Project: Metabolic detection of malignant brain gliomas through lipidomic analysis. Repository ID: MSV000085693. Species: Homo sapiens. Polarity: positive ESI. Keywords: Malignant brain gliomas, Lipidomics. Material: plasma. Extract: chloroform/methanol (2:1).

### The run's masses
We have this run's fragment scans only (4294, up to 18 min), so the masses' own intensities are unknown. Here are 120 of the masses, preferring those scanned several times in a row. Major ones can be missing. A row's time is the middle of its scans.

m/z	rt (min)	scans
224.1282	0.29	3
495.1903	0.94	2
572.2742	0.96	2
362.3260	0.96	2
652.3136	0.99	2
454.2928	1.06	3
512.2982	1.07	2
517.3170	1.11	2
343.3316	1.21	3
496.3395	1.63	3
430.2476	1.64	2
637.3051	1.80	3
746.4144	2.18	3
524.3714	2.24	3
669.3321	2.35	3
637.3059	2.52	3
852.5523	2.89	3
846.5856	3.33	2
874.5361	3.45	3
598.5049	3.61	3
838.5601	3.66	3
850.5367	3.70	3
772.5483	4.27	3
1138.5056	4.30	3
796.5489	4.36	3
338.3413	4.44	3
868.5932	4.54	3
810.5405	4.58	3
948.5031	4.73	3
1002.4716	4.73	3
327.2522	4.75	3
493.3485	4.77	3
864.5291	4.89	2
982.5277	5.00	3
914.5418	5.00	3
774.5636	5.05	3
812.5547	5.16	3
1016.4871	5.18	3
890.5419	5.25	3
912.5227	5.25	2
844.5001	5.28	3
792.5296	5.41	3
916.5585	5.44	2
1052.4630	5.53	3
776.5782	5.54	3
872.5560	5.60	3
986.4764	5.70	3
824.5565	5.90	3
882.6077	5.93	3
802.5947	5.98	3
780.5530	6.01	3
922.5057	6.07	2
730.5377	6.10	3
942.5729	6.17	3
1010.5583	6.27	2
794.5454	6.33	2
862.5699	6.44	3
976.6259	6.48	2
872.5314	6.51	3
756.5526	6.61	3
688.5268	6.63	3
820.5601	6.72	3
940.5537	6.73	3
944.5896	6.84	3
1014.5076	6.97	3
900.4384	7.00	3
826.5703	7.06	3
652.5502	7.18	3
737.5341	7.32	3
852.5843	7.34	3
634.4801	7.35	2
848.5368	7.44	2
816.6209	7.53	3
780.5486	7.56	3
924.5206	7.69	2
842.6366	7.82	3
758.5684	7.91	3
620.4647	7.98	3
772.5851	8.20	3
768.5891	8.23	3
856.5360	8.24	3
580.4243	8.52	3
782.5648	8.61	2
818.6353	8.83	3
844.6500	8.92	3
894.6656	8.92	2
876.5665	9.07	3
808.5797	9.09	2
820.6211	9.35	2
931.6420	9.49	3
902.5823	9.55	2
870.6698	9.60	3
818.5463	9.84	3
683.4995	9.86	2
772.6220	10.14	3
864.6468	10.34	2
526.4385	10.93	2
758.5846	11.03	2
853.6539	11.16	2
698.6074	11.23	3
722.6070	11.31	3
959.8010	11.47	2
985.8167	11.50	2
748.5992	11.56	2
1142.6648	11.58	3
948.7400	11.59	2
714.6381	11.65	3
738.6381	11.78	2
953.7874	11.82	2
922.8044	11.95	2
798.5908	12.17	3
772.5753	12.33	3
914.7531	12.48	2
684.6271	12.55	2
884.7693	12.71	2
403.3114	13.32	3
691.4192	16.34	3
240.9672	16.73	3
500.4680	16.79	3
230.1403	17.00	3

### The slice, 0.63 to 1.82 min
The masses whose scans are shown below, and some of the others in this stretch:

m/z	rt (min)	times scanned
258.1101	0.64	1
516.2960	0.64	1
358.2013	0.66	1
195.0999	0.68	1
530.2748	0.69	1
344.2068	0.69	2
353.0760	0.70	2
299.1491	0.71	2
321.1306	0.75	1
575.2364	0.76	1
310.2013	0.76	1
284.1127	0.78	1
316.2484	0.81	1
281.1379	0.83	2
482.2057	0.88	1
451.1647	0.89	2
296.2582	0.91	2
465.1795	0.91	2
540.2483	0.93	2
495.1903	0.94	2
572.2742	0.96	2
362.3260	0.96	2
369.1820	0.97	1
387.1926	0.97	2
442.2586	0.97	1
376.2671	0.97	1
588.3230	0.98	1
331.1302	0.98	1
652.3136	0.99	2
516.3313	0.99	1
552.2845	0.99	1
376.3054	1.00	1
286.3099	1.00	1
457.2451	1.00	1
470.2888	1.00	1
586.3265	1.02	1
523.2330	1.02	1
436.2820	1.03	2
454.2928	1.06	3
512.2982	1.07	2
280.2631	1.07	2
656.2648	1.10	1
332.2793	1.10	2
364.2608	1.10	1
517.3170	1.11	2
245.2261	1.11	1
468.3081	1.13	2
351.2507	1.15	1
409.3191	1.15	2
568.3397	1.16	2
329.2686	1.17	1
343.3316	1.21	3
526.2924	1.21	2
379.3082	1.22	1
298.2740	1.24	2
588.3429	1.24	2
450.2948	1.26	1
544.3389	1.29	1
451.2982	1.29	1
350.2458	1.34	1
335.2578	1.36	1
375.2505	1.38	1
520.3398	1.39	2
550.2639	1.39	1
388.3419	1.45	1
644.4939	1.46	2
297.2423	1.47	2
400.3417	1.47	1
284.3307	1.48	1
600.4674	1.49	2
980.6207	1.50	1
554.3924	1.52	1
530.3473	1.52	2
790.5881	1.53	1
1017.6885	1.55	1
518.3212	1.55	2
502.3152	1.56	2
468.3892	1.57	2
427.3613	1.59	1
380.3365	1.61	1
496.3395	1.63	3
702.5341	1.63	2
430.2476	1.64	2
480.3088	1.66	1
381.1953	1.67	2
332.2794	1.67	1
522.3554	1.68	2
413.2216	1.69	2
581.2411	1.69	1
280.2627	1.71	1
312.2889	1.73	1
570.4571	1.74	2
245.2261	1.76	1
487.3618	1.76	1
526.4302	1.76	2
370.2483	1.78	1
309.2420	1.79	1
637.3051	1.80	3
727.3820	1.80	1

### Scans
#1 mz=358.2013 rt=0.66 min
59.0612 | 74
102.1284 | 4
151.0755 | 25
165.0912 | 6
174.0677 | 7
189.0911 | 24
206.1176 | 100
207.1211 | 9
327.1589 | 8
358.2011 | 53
Ion formula C21H28NO4+; adduct and structure open. (p = 1.00). Class: Isoquinolines and derivatives.
Annotated peaks:
102.1284 C6H16N+
151.0755 C9H11O2+
165.0912 C10H13O2+ (C11H15NO2 lost)
189.0911 C12H13O2+ (C9H15NO2 lost)
206.1176 C12H16NO2+ (C9H12O2 lost)
327.1589 C20H23O4+ (CH5N lost)
358.2011 C21H28NO4+ (precursor)

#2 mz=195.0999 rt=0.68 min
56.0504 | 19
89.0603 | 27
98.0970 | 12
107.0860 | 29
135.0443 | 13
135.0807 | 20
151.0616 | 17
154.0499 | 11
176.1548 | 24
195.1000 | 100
Small ions: 89.0603 C4H9O2+, 56.0504 C3H6N+. Often a marker: 89.0603 (polyethylene glycol unit); isomers are possible.

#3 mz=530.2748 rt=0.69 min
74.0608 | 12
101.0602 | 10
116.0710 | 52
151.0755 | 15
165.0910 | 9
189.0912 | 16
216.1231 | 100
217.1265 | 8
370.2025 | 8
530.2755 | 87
Likely formula C29H40NO8 ([M]+, ion C29H40NO8+). (p = 0.95). Class: Isoquinolines and derivatives.
Annotated peaks:
74.0608 C3H8NO+
101.0602 C5H9O2+
116.0710 C5H10NO2+
151.0755 C9H11O2+
165.0910 C10H13O2+
189.0912 C12H13O2+
216.1231 C10H18NO4+
370.2025 C22H28NO4+ (C7H12O4 lost)
530.2755 C29H40NO8+ (precursor)

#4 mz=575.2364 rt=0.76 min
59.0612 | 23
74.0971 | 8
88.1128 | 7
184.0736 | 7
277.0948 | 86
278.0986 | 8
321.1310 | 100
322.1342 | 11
Small ions: 88.1128 C5H14N+, 74.0971 C4H12N+, 59.0612 C2H7N2+.

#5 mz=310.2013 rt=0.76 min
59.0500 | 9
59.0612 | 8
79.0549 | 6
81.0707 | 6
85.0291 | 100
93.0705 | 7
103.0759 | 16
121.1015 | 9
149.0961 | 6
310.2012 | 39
[M+H]+ of CAR 10:3, C17H27NO4 (rule-based lipid annotation). Double-bond position and branching are not determined.
Annotated peaks:
59.0500 C3H7O+
79.0549 C6H7+
81.0707 C6H9+
85.0291 C4H5O2+
93.0705 C7H9+
103.0759 C5H11O2+
121.1015 C9H13+ (C8H15NO4 lost)
149.0961 C10H13O+ (C7H15NO3 lost)
310.2012 C17H28NO4+ (precursor)

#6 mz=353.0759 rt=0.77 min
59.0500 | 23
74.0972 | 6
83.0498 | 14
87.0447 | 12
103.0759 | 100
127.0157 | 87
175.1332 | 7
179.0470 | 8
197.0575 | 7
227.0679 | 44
Likely formula C9H22O10P2 ([M+H]+, ion C9H23O10P2+). (p = 0.91).
Annotated peaks:
59.0500 C3H7O+
83.0498 C5H7O+
87.0447 C4H7O2+
103.0759 C5H11O2+
127.0157 C2H8O4P+
175.1332 C9H19O3+ (H4O7P2 lost)
179.0470 C6H12O4P+
197.0575 C6H14O5P+ (C3H9O5P lost)
227.0679 C7H16O6P+ (C2H7O4P lost)
Structure candidates for C9H22O10P2 [M+H]+, most likely first:
COP(=O)(OC)OCC(CO)(CO)COP(=O)(OC)OC (in silico) (21%)
other (79%)

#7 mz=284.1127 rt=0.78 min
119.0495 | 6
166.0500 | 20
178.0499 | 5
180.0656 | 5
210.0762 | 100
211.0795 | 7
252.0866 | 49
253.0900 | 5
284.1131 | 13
Likely formula C13H17NO6 ([M+H]+, ion C13H18NO6+). (p = 0.94).
Annotated peaks:
119.0495 C8H7O+ (C5H11NO5 lost)
166.0500 C8H8NO3+ (C5H10O3 lost)
178.0499 C9H8NO3+ (C4H10O3 lost)
180.0656 C9H10NO3+ (C4H8O3 lost)
210.0762 C10H12NO4+ (C3H6O2 lost)
252.0866 C12H14NO5+ (CH4O lost)
284.1131 C13H18NO6+ (precursor)

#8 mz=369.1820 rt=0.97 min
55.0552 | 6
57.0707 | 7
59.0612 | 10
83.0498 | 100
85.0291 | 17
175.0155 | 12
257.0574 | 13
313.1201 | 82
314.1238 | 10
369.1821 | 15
Losses from the precursor: C4H8 to 313.1201. Small ions: 85.0291 C4H5O2+, 59.0612 C2H7N2+, 57.0707 C4H9+, 55.0552 C4H7+. Candidate ion formulas, none certain: C21H25N2O4+, score 0.14.

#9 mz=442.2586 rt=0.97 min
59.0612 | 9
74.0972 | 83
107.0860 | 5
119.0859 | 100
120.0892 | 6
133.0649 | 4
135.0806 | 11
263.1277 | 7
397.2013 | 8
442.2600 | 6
Candidate ion formulas, none certain: C26H36NO5+, score 0.60. If C26H36NO5+: assigned ions: 397.2013 C24H29O5+, 263.1277 C15H19O4+, 135.0806 C9H11O+, 133.0649 C9H9O+, 119.0859 C9H11+, 107.0860 C8H11+, 74.0972 C4H12N+.

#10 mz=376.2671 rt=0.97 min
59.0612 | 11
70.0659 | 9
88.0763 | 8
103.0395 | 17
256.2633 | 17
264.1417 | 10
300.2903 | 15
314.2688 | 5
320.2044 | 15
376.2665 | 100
Ion formula C17H39NNaO6+; adduct and structure open. Another ion of the same compound would help confirm this. (p = 0.95).
Annotated peaks:
70.0659 C4H8N+
88.0763 C4H10NO+
103.0395 C4H7O3+
256.2633 C16H34NO+
376.2665 C17H39NNaO6+ (precursor)

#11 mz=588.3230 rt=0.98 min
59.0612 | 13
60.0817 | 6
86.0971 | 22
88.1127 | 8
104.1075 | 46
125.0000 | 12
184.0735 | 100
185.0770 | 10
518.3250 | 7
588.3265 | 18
Small ions: 104.1075 C5H14NO+, 88.1127 C5H14N+, 86.0971 C5H12N+, 60.0817 C3H10N+, 59.0612 C2H7N2+. Often a marker: 104.1075 (choline); isomers are possible.

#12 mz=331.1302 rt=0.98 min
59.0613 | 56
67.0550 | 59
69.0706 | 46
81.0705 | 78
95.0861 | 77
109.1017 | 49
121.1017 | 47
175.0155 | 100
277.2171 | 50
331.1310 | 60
Small ions: 121.1017 C9H13+, 109.1017 C8H13+, 95.0861 C7H11+, 81.0705 C6H9+, 69.0706 C5H9+, 67.0550 C5H7+, 59.0613 C2H7N2+. Candidate ion formulas, none certain: C15H24O6P+, score 0.32.

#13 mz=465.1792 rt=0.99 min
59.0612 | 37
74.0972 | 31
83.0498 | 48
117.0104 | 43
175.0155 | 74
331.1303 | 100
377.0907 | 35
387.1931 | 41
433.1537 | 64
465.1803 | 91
Losses from the precursor: CH4O to 433.1537. Small ions: 74.0972 C4H12N+, 59.0612 C2H7N2+.

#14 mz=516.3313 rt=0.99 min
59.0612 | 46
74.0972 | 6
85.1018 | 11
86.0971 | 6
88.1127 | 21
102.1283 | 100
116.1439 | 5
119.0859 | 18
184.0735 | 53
Small ions: 119.0859 C9H11+, 102.1283 C6H16N+, 88.1127 C5H14N+, 86.0971 C5H12N+, 85.1018 C6H13+, 74.0972 C4H12N+, 59.0612 C2H7N2+.

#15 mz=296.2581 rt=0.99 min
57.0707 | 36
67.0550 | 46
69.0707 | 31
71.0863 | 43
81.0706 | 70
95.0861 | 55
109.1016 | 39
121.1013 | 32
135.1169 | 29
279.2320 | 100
Ion formula C18H34NO2+; adduct and structure open. (p = 1.00).
Annotated peaks:
57.0707 C4H9+
67.0550 C5H7+
69.0707 C5H9+
71.0863 C5H11+
81.0706 C6H9+
95.0861 C7H11+
109.1016 C8H13+ (C10H21NO2 lost)
121.1013 C9H13+ (C9H21NO2 lost)
135.1169 C10H15+ (C8H19NO2 lost)
279.2320 C18H31O2+ (NH3 lost)

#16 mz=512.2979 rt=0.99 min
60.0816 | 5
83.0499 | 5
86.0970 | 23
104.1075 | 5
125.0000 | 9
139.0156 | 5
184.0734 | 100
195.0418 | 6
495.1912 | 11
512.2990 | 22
A weak lead: LPC 15:1;O2 or its isomer PC O-15:1;O2, C23H46NO9P, [M+H]+. (p = 0.90).
Annotated peaks:
60.0816 C3H10N+
83.0499 C5H7O+
86.0970 C5H12N+
104.1075 C5H14NO+
125.0000 C2H6O4P+
139.0156 C3H8O4P+
195.0418 C6H12O5P+
512.2990 C23H47NO9P+ (precursor)

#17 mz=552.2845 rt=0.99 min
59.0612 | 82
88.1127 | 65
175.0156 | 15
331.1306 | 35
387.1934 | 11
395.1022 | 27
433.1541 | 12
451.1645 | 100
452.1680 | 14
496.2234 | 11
Losses from the precursor: C4H8 to 496.2234. Small ions: 88.1127 C5H14N+, 59.0612 C2H7N2+.

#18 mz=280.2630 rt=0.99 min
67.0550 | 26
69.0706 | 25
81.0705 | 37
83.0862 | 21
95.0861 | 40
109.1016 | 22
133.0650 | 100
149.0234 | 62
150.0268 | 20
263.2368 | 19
Ion formula C18H34NO+; adduct and structure open. A better scan would help confirm this. (p = 0.93).
Annotated peaks:
67.0550 C5H7+
69.0706 C5H9+
81.0705 C6H9+ (C12H25NO lost)
83.0862 C6H11+ (C12H23NO lost)
95.0861 C7H11+ (C11H23NO lost)
109.1016 C8H13+ (C10H21NO lost)
263.2368 C18H31O+ (NH3 lost)

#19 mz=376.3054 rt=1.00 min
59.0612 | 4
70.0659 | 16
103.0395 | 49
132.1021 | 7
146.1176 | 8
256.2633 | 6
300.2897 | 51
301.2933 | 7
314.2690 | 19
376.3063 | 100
Tentative composition C20H42NO5+. (p = 0.85).
Annotated peaks:
70.0659 C4H8N+
103.0395 C4H7O3+
132.1021 C6H14NO2+
146.1176 C7H16NO2+
256.2633 C16H34NO+ (C4H8O4 lost)
300.2897 C18H38NO2+ (C2H4O3 lost)
314.2690 C18H36NO3+ (C2H6O2 lost)
376.3063 C20H42NO5+ (precursor)

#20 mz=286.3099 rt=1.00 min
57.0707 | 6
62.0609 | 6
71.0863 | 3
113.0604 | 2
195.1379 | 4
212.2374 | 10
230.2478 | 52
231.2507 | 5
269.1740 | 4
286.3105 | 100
Likely formula C18H39NO ([M+H]+, ion C18H40NO+). (p = 0.85).
Annotated peaks:
57.0707 C4H9+
62.0609 C2H8NO+
71.0863 C5H11+
212.2374 C14H30N+ (C4H10O lost)
230.2478 C14H32NO+ (C4H8 lost)
286.3105 C18H40NO+ (precursor)

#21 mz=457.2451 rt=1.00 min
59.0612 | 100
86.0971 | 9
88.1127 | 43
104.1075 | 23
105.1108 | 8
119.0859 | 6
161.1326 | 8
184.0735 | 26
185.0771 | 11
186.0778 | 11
Small ions: 161.1326 C12H17+, 119.0859 C9H11+, 104.1075 C5H14NO+, 88.1127 C5H14N+, 86.0971 C5H12N+, 59.0612 C2H7N2+. Often a marker: 104.1075 (choline); isomers are possible. Candidate ion formulas, none certain: C22H38N2O6P+, score 0.20.

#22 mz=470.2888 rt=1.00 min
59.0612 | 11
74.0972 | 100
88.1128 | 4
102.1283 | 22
Small ions: 102.1283 C6H16N+, 74.0972 C4H12N+, 59.0612 C2H7N2+.

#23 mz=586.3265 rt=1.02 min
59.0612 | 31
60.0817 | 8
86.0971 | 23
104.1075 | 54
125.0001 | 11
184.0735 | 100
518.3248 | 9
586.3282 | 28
Small ions: 104.1075 C5H14NO+, 86.0971 C5H12N+, 60.0817 C3H10N+, 59.0612 C2H7N2+. Often a marker: 104.1075 (choline); isomers are possible.

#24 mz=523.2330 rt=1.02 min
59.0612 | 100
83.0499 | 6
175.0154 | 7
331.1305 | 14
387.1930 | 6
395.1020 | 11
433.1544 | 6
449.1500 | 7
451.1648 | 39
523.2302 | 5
Tentative composition C22H41N2O8P2+. Another ion of the same compound would help confirm this. (p = 0.58).
Annotated peaks:
59.0612 C2H7N2+
83.0499 C5H7O+
395.1020 C15H25O8P2+ (C7H16N2 lost)
433.1544 C19H31O7P2+ (C3H10N2O lost)
449.1500 C19H31O8P2+ (C3H10N2 lost)
451.1648 C19H33O8P2+ (C3H8N2 lost)
523.2302 C22H41N2O8P2+ (precursor)

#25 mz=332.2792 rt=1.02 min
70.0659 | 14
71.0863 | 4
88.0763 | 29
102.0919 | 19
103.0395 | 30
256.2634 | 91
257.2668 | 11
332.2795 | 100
Tentative composition C18H38NO4+. (p = 0.73).
Annotated peaks:
70.0659 C4H8N+
71.0863 C5H11+
88.0763 C4H10NO+
102.0919 C5H12NO+
103.0395 C4H7O3+
256.2634 C16H34NO+ (C2H4O3 lost)
332.2795 C18H38NO4+ (precursor)

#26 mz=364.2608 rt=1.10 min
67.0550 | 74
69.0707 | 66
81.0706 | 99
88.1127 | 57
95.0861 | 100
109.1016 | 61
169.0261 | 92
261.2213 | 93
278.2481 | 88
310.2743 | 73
Candidate ion formulas, none certain: C18H39NO4P+, score 0.77; C25H34NO+, score 0.11. If right, neutral C18H38NO4P, [M+H]+. If C18H39NO4P+: peaks explained: 278.2481 C18H32NO+, 261.2213 C18H29O+, 109.1016 C8H13+, 95.0861 C7H11+, 88.1127 C5H14N+, 81.0706 C6H9+, 69.0707 C5H9+, 67.0550 C5H7+.

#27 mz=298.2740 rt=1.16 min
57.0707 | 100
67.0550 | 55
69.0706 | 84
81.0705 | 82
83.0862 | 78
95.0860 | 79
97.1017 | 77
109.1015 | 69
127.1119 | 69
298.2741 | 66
Ion formula C18H36NO2+; adduct and structure open. (p = 1.00).
Annotated peaks:
57.0707 C4H9+
67.0550 C5H7+
69.0706 C5H9+
81.0705 C6H9+
83.0862 C6H11+
95.0860 C7H11+
97.1017 C7H13+
109.1015 C8H13+ (C10H23NO2 lost)
127.1119 C8H15O+ (C10H21NO lost)
298.2741 C18H36NO2+ (precursor)

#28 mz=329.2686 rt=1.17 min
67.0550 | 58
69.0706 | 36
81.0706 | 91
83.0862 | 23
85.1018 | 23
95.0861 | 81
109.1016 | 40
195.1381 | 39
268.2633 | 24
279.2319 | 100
Likely formula C19H36O4 ([M+H]+, ion C19H37O4+). (p = 0.83).
Annotated peaks:
67.0550 C5H7+
69.0706 C5H9+
81.0706 C6H9+
83.0862 C6H11+
85.1018 C6H13+
95.0861 C7H11+
109.1016 C8H13+
279.2319 C18H31O2+

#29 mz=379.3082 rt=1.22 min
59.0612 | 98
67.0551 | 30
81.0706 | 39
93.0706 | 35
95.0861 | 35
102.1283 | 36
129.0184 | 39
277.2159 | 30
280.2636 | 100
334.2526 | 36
Losses from the precursor: C2H7N to 334.2526. Small ions: 102.1283 C6H16N+, 95.0861 C7H11+, 93.0706 C7H9+, 81.0706 C6H9+, 67.0551 C5H7+, 59.0612 C2H7N2+.

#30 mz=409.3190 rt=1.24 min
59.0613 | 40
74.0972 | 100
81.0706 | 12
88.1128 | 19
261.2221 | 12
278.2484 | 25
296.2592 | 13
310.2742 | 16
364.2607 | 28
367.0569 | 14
Small ions: 88.1128 C5H14N+, 81.0706 C6H9+, 74.0972 C4H12N+, 59.0613 C2H7N2+.

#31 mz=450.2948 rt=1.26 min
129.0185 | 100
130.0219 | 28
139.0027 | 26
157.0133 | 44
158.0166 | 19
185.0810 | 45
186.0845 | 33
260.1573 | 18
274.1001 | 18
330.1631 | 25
No confident match or formula.

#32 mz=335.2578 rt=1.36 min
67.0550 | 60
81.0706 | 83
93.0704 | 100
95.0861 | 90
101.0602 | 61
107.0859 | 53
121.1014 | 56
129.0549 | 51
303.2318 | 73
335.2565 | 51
Ion formula C19H36NaO3+; adduct and structure open. Another ion of the same compound would help confirm this. (p = 0.93).
Annotated peaks:
67.0550 C5H7+
81.0706 C6H9+
93.0704 C7H9+
95.0861 C7H11+
101.0602 C5H9O2+
107.0859 C8H11+
121.1014 C9H13+
129.0549 C6H9O3+
303.2318 C18H32NaO2+ (CH4O lost)
335.2565 C19H36NaO3+ (precursor)

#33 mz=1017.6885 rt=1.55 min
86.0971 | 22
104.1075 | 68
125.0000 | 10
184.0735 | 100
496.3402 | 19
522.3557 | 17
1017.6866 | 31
Small ions: 104.1075 C5H14NO+, 86.0971 C5H12N+. Often a marker: 104.1075 (choline); isomers are possible.

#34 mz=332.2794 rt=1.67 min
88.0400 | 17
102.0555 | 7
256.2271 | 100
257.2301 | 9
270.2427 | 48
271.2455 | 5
Likely formula C18H37NO4 ([M+H]+, ion C18H38NO4+). (p = 0.92). Class: Carboxylic acids and derivatives.
Annotated peaks:
88.0400 C3H6NO2+
102.0555 C4H8NO2+
256.2271 C15H30NO2+ (C3H8O2 lost)
270.2427 C16H32NO2+ (C2H6O2 lost)

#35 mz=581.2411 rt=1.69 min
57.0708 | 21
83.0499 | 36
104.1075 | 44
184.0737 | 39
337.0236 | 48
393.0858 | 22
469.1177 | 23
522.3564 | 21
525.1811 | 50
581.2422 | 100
The ion is best explained as C19H38N6NaO13+.
Annotated peaks:
57.0708 C4H9+
83.0499 C5H7O+
104.1075 C5H14NO+
469.1177 C11H22N6NaO13+ (C8H16 lost)
525.1811 C15H30N6NaO13+ (C4H8 lost)
581.2422 C19H38N6NaO13+ (precursor)

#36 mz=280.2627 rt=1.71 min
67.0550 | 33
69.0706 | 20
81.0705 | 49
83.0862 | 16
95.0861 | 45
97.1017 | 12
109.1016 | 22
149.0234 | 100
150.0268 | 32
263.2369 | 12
Ion formula C18H34NO+; adduct and structure open. (p = 0.96).
Annotated peaks:
67.0550 C5H7+
69.0706 C5H9+
81.0705 C6H9+ (C12H25NO lost)
83.0862 C6H11+ (C12H23NO lost)
95.0861 C7H11+ (C11H23NO lost)
97.1017 C7H13+ (C11H21NO lost)
109.1016 C8H13+ (C10H21NO lost)
263.2369 C18H31O+ (NH3 lost)

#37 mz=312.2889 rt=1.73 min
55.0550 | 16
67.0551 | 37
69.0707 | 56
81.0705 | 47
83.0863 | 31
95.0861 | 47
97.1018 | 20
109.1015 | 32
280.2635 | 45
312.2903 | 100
Ion formula C19H38NO2+; adduct and structure open. (p = 0.99).
Annotated peaks:
55.0550 C4H7+
67.0551 C5H7+
69.0707 C5H9+
81.0705 C6H9+
83.0863 C6H11+
95.0861 C7H11+
97.1018 C7H13+
109.1015 C8H13+
280.2635 C18H34NO+ (CH4O lost)
312.2903 C19H38NO2+ (precursor)

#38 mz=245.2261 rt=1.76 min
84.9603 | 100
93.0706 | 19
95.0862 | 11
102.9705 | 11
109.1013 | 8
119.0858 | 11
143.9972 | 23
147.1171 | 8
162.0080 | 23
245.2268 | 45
Ion formula C18H29+; adduct and structure open. Another ion of the same compound would help confirm this. Some main peaks are unassigned, so the spectrum may be mixed.

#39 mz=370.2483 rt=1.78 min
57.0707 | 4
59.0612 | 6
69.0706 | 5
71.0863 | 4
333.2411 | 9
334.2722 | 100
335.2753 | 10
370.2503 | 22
Losses from the precursor: HCl to 334.2722. Small ions: 59.0612 C2H7N2+.

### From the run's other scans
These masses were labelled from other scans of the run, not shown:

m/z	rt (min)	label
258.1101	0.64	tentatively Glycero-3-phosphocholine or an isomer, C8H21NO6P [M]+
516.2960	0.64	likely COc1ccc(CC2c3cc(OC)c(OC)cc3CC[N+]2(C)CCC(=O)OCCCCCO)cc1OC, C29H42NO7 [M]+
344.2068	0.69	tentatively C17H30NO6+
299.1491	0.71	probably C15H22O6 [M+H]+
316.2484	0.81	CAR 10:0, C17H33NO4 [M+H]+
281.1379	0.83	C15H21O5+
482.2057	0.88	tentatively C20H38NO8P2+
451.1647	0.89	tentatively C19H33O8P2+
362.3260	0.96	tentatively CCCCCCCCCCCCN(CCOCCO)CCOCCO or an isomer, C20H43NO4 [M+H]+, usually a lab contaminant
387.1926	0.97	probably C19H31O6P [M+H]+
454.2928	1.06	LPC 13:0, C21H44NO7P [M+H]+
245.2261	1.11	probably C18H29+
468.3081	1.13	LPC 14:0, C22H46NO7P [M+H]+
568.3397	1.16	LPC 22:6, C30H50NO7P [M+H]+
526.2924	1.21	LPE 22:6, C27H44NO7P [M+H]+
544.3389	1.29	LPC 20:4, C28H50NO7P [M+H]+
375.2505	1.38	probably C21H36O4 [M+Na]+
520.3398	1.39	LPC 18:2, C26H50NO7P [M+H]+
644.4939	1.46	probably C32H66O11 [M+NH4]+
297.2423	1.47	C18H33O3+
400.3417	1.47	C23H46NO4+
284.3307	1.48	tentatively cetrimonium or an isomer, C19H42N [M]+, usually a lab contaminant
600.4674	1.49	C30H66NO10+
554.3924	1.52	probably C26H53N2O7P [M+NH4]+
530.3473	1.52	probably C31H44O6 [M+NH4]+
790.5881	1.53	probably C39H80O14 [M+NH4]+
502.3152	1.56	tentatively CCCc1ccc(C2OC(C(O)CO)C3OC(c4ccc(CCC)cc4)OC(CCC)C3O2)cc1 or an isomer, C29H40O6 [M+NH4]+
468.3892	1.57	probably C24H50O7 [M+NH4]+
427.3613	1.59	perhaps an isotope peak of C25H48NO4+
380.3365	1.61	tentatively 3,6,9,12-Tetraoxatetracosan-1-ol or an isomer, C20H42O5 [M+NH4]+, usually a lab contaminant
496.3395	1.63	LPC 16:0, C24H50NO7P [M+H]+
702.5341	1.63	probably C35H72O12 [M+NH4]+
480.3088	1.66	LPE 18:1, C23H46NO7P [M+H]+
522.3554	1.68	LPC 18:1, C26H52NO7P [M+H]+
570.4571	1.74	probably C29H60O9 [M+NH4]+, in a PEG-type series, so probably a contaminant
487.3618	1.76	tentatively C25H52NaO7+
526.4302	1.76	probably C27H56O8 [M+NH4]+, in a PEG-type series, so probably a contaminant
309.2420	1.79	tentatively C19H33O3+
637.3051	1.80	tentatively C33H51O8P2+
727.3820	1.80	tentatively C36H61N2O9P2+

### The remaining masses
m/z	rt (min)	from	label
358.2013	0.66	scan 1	C21H28NO4+
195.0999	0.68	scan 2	unlabelled
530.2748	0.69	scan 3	probably C29H40NO8 [M]+
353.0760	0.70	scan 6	probably C9H22O10P2 [M+H]+
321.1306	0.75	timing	probably [M+Na]+ of the molecule that gives 299.1491 (C15H22O6)
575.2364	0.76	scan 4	unlabelled
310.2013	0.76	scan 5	CAR 10:3, C17H27NO4 [M+H]+
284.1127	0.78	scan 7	probably C13H17NO6 [M+H]+
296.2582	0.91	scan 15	C18H34NO2+
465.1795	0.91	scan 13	unlabelled
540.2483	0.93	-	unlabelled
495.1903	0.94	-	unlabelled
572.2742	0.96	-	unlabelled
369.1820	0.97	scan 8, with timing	probably [M+H-H2O]+ of the molecule that gives 387.1926 (C19H31O6P)
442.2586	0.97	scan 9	unlabelled
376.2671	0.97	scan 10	probably C17H39NNaO6+
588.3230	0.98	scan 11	unlabelled
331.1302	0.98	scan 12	unlabelled
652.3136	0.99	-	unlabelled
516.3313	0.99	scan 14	unlabelled
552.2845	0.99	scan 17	unlabelled
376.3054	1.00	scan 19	tentatively C20H42NO5+
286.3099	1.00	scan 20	probably C18H39NO [M+H]+
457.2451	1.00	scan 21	unlabelled
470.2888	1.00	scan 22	unlabelled
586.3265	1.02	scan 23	unlabelled
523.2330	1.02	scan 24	tentatively C22H41N2O8P2+
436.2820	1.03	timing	probably [M+H-H2O]+ of the molecule that gives 454.2928 (LPC 13:0)
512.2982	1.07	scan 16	tentatively LPC 15:1;O2 or its isomer PC O-15:1;O2, C23H46NO9P [M+H]+
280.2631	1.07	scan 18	probably C18H34NO+
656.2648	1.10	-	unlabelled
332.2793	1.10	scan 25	tentatively C18H38NO4+
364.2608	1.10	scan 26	unlabelled
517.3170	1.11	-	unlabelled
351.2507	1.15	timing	probably [M+Na]+ of the molecule that gives 329.2686 (C19H36O4)
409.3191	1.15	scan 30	unlabelled
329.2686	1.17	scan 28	probably C19H36O4 [M+H]+
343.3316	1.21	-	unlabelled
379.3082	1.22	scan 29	unlabelled
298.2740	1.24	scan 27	C18H36NO2+
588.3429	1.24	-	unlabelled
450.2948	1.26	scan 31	unlabelled
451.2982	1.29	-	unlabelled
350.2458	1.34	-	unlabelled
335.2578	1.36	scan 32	probably C19H36NaO3+
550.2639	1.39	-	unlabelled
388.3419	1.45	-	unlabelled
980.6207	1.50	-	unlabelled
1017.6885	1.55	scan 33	unlabelled
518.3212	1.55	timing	probably [M+Na]+ of the molecule that gives 496.3395 (LPC 16:0)
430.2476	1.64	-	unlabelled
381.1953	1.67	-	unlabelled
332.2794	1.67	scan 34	probably C18H37NO4 [M+H]+
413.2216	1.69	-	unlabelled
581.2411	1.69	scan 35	C19H38N6NaO13+
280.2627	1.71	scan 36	C18H34NO+
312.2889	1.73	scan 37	C19H38NO2+
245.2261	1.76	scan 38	probably C18H29+ (the spectrum may be mixed)
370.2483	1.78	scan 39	unlabelled

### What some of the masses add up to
- At 0.71 min, 2 masses probably come from one molecule, C15H22O6: 299.1491 [M+H]+ and 321.1306 [M+Na]+.
- At 0.97 min, 2 masses probably come from one molecule, C19H31O6P: 387.1926 [M+H]+ and 369.1820 [M+H-H2O]+.
- At 1.06 min, 2 masses probably come from one molecule, LPC 13:0 (C21H44NO7P): 454.2928 [M+H]+ and 436.2820 [M+H-H2O]+.
- At 1.17 min, 2 masses probably come from one molecule, C19H36O4: 329.2686 [M+H]+ and 351.2507 [M+Na]+.
- At 1.63 min, 2 masses probably come from one molecule, LPC 16:0 (C24H50NO7P): 496.3395 [M+H]+ and 518.3212 [M+Na]+.